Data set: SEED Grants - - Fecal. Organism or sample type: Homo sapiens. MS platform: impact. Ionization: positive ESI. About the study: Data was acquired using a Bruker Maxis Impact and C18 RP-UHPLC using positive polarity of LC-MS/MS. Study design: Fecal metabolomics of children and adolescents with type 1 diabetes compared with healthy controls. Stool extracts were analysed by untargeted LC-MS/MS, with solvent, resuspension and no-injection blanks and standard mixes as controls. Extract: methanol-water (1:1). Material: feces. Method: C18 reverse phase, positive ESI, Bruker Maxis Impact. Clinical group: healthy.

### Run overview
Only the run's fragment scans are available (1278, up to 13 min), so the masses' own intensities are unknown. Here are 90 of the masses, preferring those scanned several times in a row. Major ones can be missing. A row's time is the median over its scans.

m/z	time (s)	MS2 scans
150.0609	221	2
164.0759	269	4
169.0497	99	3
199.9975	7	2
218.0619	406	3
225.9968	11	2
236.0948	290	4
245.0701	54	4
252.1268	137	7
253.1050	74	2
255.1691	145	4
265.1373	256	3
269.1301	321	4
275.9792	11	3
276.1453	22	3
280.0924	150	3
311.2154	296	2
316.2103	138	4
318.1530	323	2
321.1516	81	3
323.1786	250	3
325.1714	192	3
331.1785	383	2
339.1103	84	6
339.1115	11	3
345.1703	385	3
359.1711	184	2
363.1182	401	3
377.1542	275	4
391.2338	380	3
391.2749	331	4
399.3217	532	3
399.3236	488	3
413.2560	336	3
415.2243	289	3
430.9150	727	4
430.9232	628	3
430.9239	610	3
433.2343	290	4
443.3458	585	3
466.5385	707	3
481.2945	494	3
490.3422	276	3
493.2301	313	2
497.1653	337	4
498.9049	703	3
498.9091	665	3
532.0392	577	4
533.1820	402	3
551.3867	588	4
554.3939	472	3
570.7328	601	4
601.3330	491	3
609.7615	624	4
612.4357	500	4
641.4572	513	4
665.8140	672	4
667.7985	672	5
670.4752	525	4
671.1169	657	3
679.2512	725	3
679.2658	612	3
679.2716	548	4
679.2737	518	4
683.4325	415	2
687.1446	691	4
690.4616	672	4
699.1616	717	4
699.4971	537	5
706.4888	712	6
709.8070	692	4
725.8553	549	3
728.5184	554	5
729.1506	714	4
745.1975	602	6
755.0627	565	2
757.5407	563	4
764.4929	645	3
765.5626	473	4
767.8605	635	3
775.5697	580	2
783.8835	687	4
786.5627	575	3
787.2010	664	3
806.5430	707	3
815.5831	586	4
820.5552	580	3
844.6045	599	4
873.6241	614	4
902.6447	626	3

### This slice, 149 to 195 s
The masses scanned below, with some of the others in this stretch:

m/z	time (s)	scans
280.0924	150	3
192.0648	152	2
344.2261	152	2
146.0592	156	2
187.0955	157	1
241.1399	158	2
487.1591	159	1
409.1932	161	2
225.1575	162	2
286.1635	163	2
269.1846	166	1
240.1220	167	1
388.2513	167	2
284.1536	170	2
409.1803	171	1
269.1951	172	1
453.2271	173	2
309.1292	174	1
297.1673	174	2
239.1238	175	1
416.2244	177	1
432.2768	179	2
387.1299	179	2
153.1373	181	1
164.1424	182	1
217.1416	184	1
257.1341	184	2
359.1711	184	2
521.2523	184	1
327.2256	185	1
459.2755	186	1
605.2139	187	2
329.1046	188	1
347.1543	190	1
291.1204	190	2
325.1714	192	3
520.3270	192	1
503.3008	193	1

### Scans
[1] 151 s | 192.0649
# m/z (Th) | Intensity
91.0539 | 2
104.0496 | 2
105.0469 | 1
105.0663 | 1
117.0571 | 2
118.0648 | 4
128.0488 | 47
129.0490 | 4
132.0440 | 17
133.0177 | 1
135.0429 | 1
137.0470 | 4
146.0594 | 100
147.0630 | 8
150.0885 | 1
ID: [M+H]+ of (2-oxo-2,3-dihydro-1H-indol-3-yl)acetic acid (C10H9NO3); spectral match. O=C(O)CC1C(O)=Nc2ccccc21 Ambiguous: 2-oxo-1,2,3,4-tetrahydroquinoline-4-carboxylic acid (O=C1CC(C(=O)O)c2ccccc2N1) fits too.
Peaks: 91.0539 = C7H7+; 104.0496 = C7H6N+ (loss of C3H4O3); 118.0648 = C8H8N+ (loss of C2H2O3); 128.0488 = C9H6N+ (loss of CH2O2 + H2O); 132.0440 = C8H6NO+ (loss of C2H4O2); 146.0594 = C9H8NO+ (loss of CH2O2)

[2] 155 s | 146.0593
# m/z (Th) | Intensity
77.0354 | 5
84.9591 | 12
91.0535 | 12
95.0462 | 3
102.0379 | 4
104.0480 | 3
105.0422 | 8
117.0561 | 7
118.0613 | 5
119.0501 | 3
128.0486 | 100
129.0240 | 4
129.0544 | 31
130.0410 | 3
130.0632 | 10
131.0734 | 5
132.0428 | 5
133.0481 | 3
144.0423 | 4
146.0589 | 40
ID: The ion is C9H8NO+. A better scan would help confirm this.
Peaks: 91.0535 = C7H7+ (loss of C2HNO); 128.0486 = C9H6N+ (loss of H2O); 132.0428 = C8H6NO+ (loss of CH2); 146.0589 = C9H8NO+ precursor

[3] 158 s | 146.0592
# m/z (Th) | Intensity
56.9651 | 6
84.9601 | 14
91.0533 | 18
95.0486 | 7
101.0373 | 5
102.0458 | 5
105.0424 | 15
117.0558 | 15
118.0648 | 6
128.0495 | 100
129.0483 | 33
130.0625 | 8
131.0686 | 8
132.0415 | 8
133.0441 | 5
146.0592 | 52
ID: The ion is C9H8NO+.
Peaks: 91.0533 = C7H7+ (loss of C2HNO); 101.0373 = C8H5+ (loss of CH3NO); 118.0648 = C8H8N+ (loss of CO); 128.0495 = C9H6N+ (loss of H2O); 146.0592 = C9H8NO+ precursor

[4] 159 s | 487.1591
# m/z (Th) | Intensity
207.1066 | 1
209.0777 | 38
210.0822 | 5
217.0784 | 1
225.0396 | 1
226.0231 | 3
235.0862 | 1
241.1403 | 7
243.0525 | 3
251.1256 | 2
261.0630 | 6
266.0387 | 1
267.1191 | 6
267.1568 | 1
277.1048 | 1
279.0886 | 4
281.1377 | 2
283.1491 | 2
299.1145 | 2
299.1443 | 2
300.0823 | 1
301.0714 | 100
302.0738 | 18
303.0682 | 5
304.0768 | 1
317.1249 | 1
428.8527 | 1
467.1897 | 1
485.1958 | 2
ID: Formula candidates: C23H28NaO10+ 0.20.

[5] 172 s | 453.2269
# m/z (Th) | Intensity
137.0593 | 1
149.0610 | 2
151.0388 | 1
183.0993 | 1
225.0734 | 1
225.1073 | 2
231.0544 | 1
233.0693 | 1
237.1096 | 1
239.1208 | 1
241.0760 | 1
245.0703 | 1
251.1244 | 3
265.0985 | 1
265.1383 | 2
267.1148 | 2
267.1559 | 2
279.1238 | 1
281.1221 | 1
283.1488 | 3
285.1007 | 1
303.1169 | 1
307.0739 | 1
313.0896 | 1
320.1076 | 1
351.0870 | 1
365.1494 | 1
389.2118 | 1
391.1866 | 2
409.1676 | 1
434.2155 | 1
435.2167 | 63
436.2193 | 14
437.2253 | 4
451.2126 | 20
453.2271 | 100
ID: Precursor loses H2O to 435.2167. Formula candidates: C22H33N2O8+ 0.12.

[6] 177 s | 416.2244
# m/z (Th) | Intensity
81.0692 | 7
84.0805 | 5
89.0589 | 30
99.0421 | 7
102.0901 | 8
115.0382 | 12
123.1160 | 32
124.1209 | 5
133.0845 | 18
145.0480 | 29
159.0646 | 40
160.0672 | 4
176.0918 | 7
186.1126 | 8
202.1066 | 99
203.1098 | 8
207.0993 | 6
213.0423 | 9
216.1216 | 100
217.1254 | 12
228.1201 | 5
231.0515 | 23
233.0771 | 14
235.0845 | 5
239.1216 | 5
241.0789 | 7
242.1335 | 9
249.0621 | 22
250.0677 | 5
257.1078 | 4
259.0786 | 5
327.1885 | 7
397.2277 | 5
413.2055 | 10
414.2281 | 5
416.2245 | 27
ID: C20H34NO8+; most likely C20H33NO8 as [M+H]+. No structure assigned. A better scan would help confirm this.
Peaks: 81.0692 = C6H9+; 84.0805 = C5H10N+; 89.0589 = C4H9O2+; 102.0901 = C5H12NO+; 115.0382 = C5H7O3+; 123.1160 = C9H15+; 133.0845 = C6H13O3+; 145.0480 = C6H9O4+; 159.0646 = C7H11O4+; 176.0918 = C7H14NO4+; 186.1126 = C9H16NO3+; 202.1066 = C9H16NO4+; 216.1216 = C10H18NO4+; 231.0515 = C9H11O7+; 235.0845 = C9H15O7+; 249.0621 = C9H13O8+; 416.2245 = C20H34NO8+ precursor

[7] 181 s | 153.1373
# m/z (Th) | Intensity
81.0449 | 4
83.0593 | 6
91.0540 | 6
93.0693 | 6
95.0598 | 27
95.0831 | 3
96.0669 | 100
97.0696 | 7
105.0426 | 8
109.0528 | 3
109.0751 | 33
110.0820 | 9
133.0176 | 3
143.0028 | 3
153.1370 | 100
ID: The ion is C9H17N2+.
Peaks: 81.0449 = C4H5N2+ (loss of C5H12); 83.0593 = C4H7N2+ (loss of C5H10); 93.0693 = C7H9+ (loss of C2H8N2); 95.0598 = C5H7N2+ (loss of C4H10); 109.0751 = C6H9N2+ (loss of C3H8)

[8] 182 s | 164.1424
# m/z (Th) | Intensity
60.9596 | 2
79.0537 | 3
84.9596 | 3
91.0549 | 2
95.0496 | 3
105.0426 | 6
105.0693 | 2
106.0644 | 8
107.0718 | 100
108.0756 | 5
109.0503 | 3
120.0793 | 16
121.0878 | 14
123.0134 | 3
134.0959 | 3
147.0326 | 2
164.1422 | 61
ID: C11H18N+; most likely C11H17N as [M+H]+. No structure assigned.
Peaks: 106.0644 = C7H8N+ (loss of C4H10); 120.0793 = C8H10N+ (loss of C3H8); 164.1422 = C11H18N+ precursor

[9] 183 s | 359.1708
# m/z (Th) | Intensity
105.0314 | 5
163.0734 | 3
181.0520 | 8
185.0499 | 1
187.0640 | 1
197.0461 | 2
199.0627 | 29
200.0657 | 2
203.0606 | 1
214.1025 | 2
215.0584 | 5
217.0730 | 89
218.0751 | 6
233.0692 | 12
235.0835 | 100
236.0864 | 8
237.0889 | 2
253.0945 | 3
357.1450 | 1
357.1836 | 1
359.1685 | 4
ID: Formula candidates: C18H23N4O4+ 0.24.

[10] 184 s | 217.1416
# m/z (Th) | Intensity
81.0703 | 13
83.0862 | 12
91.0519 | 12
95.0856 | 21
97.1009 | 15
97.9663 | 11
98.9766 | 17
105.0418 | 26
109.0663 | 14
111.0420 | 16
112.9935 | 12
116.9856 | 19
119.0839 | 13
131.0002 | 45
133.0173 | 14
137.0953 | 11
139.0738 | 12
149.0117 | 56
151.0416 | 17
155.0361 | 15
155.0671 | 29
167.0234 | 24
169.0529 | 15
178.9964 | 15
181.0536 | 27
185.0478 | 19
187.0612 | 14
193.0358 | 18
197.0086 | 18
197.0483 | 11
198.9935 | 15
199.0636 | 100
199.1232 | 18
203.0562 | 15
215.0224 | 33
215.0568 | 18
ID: Small ions: 97.1009 C7H13+, 83.0862 C6H11+.

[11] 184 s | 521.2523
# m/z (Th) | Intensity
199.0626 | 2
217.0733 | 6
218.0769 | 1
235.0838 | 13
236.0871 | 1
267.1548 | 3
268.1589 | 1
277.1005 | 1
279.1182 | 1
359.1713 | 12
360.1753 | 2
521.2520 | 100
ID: Tentative composition C22H42NaO12+. This ion alone may not settle the call.
Peaks: 199.0626 = C9H11O5+; 217.0733 = C9H13O6+; 235.0838 = C9H15O7+; 267.1548 = C13H24NaO4+; 359.1713 = C15H28NaO8+; 521.2520 = C22H42NaO12+ precursor

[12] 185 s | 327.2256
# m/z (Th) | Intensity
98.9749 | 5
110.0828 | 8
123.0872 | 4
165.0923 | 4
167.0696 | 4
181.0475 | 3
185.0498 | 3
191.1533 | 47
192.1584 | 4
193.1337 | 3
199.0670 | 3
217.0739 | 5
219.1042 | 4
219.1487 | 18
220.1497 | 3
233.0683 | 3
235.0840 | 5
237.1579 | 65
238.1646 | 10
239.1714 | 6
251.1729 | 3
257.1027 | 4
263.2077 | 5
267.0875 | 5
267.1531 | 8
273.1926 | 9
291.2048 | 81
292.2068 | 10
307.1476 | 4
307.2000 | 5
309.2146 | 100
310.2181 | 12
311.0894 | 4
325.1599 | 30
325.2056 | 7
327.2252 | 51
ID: C17H31N2O4+; most likely C17H30N2O4 as [M+H]+. No structure assigned.
Peaks: 165.0923 = C10H13O2+; 191.1533 = C12H19N2+; 237.1579 = C13H21N2O2+ (loss of C4H10O2); 291.2048 = C17H27N2O2+ (loss of 2 H2O); 309.2146 = C17H29N2O3+ (loss of H2O); 327.2252 = C17H31N2O4+ precursor

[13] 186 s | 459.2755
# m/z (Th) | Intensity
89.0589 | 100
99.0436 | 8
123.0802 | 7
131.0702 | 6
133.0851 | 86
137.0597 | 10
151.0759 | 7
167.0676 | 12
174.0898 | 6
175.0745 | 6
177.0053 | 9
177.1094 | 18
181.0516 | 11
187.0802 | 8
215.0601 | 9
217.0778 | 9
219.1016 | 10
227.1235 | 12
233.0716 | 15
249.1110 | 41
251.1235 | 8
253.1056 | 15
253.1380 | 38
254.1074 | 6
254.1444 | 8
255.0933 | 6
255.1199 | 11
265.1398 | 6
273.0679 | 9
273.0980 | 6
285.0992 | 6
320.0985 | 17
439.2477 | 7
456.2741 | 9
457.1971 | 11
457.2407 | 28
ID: Likely decaethylene glycol, OCCOCCOCCOCCOCCOCCOCCOCCOCCOCCO (C20H42O11, [M+H]+). A better scan would help confirm this.
Peaks: 89.0589 = C4H9O2+ (piece *CCOCCO); 99.0436 = C5H7O2+; 123.0802 = C8H11O+; 131.0702 = C6H11O3+; 133.0851 = C6H13O3+ (piece *CCOCCOCCO); 137.0597 = C8H9O2+; 151.0759 = C9H11O2+; 175.0745 = C11H11O2+; 177.0053 = C5H5O7+; 181.0516 = C9H9O4+; 219.1016 = C13H15O3+; 249.1110 = C14H17O4+
Candidates for C20H42O11 [M+H]+, with the chance of each: decaethylene glycol, OCCOCCOCCOCCOCCOCCOCCOCCOCCOCCO, p=75%; something else, p=25%

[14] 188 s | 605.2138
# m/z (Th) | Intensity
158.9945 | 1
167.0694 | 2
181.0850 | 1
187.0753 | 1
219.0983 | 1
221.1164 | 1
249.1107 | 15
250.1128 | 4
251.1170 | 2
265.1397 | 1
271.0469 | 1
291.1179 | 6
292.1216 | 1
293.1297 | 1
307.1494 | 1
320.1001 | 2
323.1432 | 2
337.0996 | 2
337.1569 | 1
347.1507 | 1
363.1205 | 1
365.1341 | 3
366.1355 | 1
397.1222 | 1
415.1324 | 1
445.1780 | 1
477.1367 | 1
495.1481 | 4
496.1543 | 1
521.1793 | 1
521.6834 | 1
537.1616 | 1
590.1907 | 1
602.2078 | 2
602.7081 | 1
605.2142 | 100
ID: [M+Na]+ of C28H38O13; a weak lead is COc1cc(C2c3c(cc(OC)c(OC)c3O)CC(CO)C2COC2OC(CO)C(O)C(O)C2O)cc(OC)c1O or something close to it.
Peaks: 158.9945 = C5H3O6+; 219.0983 = C11H16NaO3+; 265.1397 = C13H22NaO4+; 271.0469 = C11H11O8+; 337.0996 = C9H21O13+; 337.1569 = C25H21O+; 363.1205 = C20H20NaO5+; 365.1341 = C20H22NaO5+; 397.1222 = C20H22NaO7+; 415.1324 = C20H24NaO8+

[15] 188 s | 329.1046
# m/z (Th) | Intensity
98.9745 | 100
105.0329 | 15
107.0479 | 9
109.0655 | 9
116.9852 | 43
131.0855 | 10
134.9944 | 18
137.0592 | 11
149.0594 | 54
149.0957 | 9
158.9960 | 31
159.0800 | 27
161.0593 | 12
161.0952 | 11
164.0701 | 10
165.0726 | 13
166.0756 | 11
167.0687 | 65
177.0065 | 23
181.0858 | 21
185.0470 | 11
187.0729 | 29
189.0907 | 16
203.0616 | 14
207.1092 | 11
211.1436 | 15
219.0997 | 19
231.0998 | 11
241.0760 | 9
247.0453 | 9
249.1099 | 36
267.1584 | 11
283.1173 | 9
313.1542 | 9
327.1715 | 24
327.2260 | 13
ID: Probably not a sample metabolite as such: calcium adduct ion, CaC18H20NONa+.

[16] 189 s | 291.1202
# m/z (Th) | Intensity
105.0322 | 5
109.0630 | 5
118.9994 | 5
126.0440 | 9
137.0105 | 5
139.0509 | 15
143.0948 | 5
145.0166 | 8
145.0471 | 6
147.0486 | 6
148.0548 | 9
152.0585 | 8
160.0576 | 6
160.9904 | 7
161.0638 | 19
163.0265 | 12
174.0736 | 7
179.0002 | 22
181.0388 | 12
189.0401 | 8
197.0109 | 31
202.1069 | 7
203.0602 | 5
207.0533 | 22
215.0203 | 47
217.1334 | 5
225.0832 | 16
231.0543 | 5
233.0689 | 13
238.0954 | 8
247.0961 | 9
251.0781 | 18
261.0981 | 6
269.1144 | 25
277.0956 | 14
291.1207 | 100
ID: Tentative composition C14H20NaO5+. A better scan would help confirm this. Some main peaks are unassigned, so the spectrum may be mixed.

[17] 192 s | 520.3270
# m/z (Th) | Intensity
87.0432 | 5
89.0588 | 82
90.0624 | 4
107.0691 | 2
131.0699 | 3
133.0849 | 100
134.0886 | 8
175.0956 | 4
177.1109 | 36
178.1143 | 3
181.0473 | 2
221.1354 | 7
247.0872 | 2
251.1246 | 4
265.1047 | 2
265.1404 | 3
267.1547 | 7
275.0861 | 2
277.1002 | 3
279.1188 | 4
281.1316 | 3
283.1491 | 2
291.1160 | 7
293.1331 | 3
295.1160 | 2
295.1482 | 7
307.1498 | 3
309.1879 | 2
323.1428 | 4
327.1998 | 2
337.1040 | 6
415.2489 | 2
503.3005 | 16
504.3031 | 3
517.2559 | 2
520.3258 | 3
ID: Likely undecaethylene glycol, OCCOCCOCCOCCOCCOCCOCCOCCOCCOCCOCCO (C22H46O12, [M+NH4]+). A better scan would help confirm this.
Peaks: 87.0432 = C4H7O2+; 89.0588 = C4H9O2+ (piece *CCOCCO); 133.0849 = C6H13O3+ (piece *CCOCCOCCO); 177.1109 = C8H17O4+ (piece *CCOCCOCCOCCO); 221.1354 = C17H17+
Candidates for C22H46O12 [M+NH4]+, with the chance of each: undecaethylene glycol, OCCOCCOCCOCCOCCOCCOCCOCCOCCOCCOCCO, p=83%; something else, p=17%

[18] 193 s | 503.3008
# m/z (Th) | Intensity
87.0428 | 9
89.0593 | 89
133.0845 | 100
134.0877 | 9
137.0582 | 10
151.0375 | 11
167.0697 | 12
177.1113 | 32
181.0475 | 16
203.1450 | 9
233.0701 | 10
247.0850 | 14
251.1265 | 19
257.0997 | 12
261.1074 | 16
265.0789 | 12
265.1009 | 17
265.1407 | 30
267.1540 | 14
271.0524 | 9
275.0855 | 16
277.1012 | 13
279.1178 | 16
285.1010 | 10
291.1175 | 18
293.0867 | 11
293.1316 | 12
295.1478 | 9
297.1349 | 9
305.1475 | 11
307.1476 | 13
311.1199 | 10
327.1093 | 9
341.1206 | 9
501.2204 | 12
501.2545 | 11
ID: Elutes with scan 17, and together they fit one molecule, C22H46O12, as [M+NH4]+ there and [M+H]+ here. Likely undecaethylene glycol, OCCOCCOCCOCCOCCOCCOCCOCCOCCOCCOCCO (C22H46O12, [M+H]+). Class: Organooxygen compounds. A better scan would help confirm this.
Peaks: 87.0428 = C4H7O2+; 89.0593 = C4H9O2+ (piece *CCOCCO); 133.0845 = C6H13O3+ (piece *CCOCCOCCO); 137.0582 = C8H9O2+; 151.0375 = C8H7O3+; 167.0697 = C9H11O3+; 177.1113 = C8H17O4+ (piece *CCOCCOCCOCCO); 203.1450 = C14H19O+; 251.1265 = C14H19O4+
Candidates for C22H46O12 [M+H]+, with the chance of each: undecaethylene glycol, OCCOCCOCCOCCOCCOCCOCCOCCOCCOCCOCCO, p=79%; something else, p=21%

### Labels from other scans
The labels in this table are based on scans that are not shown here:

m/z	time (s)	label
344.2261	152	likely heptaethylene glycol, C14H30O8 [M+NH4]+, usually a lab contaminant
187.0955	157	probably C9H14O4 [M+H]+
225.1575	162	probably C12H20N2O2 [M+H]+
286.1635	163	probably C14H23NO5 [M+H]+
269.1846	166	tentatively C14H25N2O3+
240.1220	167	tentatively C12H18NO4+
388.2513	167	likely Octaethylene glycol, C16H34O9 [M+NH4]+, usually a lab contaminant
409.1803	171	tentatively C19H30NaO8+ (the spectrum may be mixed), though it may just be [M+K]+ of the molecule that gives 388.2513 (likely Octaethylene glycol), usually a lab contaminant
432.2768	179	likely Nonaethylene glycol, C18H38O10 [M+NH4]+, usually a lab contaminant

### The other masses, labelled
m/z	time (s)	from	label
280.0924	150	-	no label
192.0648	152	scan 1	putatively (2-oxo-2,3-dihydro-1H-indol-3-yl)acetic acid or an isomer, C10H9NO3 [M+H]+
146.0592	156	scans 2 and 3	probably C9H8NO+
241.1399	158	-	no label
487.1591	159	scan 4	no label
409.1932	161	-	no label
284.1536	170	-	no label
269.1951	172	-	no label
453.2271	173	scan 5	no label
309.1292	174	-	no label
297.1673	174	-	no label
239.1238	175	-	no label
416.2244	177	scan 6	probably C20H33NO8 [M+H]+
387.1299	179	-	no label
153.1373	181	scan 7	C9H17N2+
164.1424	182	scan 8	probably C11H17N [M+H]+
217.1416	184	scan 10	no label
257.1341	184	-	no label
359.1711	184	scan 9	no label
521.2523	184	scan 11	tentatively C22H42NaO12+
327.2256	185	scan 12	probably C17H30N2O4 [M+H]+
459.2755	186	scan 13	likely decaethylene glycol, C20H42O11 [M+H]+, usually a lab contaminant
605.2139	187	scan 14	tentatively COc1cc(C2c3c(cc(OC)c(OC)c3O)CC(CO)C2COC2OC(CO)C(O)C(O)C2O)cc(OC)c1O or an isomer, C28H38O13 [M+Na]+
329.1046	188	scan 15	probably a calcium adduct ion
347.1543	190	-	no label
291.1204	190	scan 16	tentatively C14H20NaO5+ (the spectrum may be mixed)
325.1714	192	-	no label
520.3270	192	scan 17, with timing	probably [M+NH4]+ of the molecule that gives 503.3008 (likely undecaethylene glycol), usually a lab contaminant
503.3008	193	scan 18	likely undecaethylene glycol, C22H46O12 [M+H]+, usually a lab contaminant

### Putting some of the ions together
- At 193 s, 2 masses probably come from one molecule, likely undecaethylene glycol (C22H46O12), usually a lab contaminant: 503.3008 [M+H]+ and 520.3270 [M+NH4]+.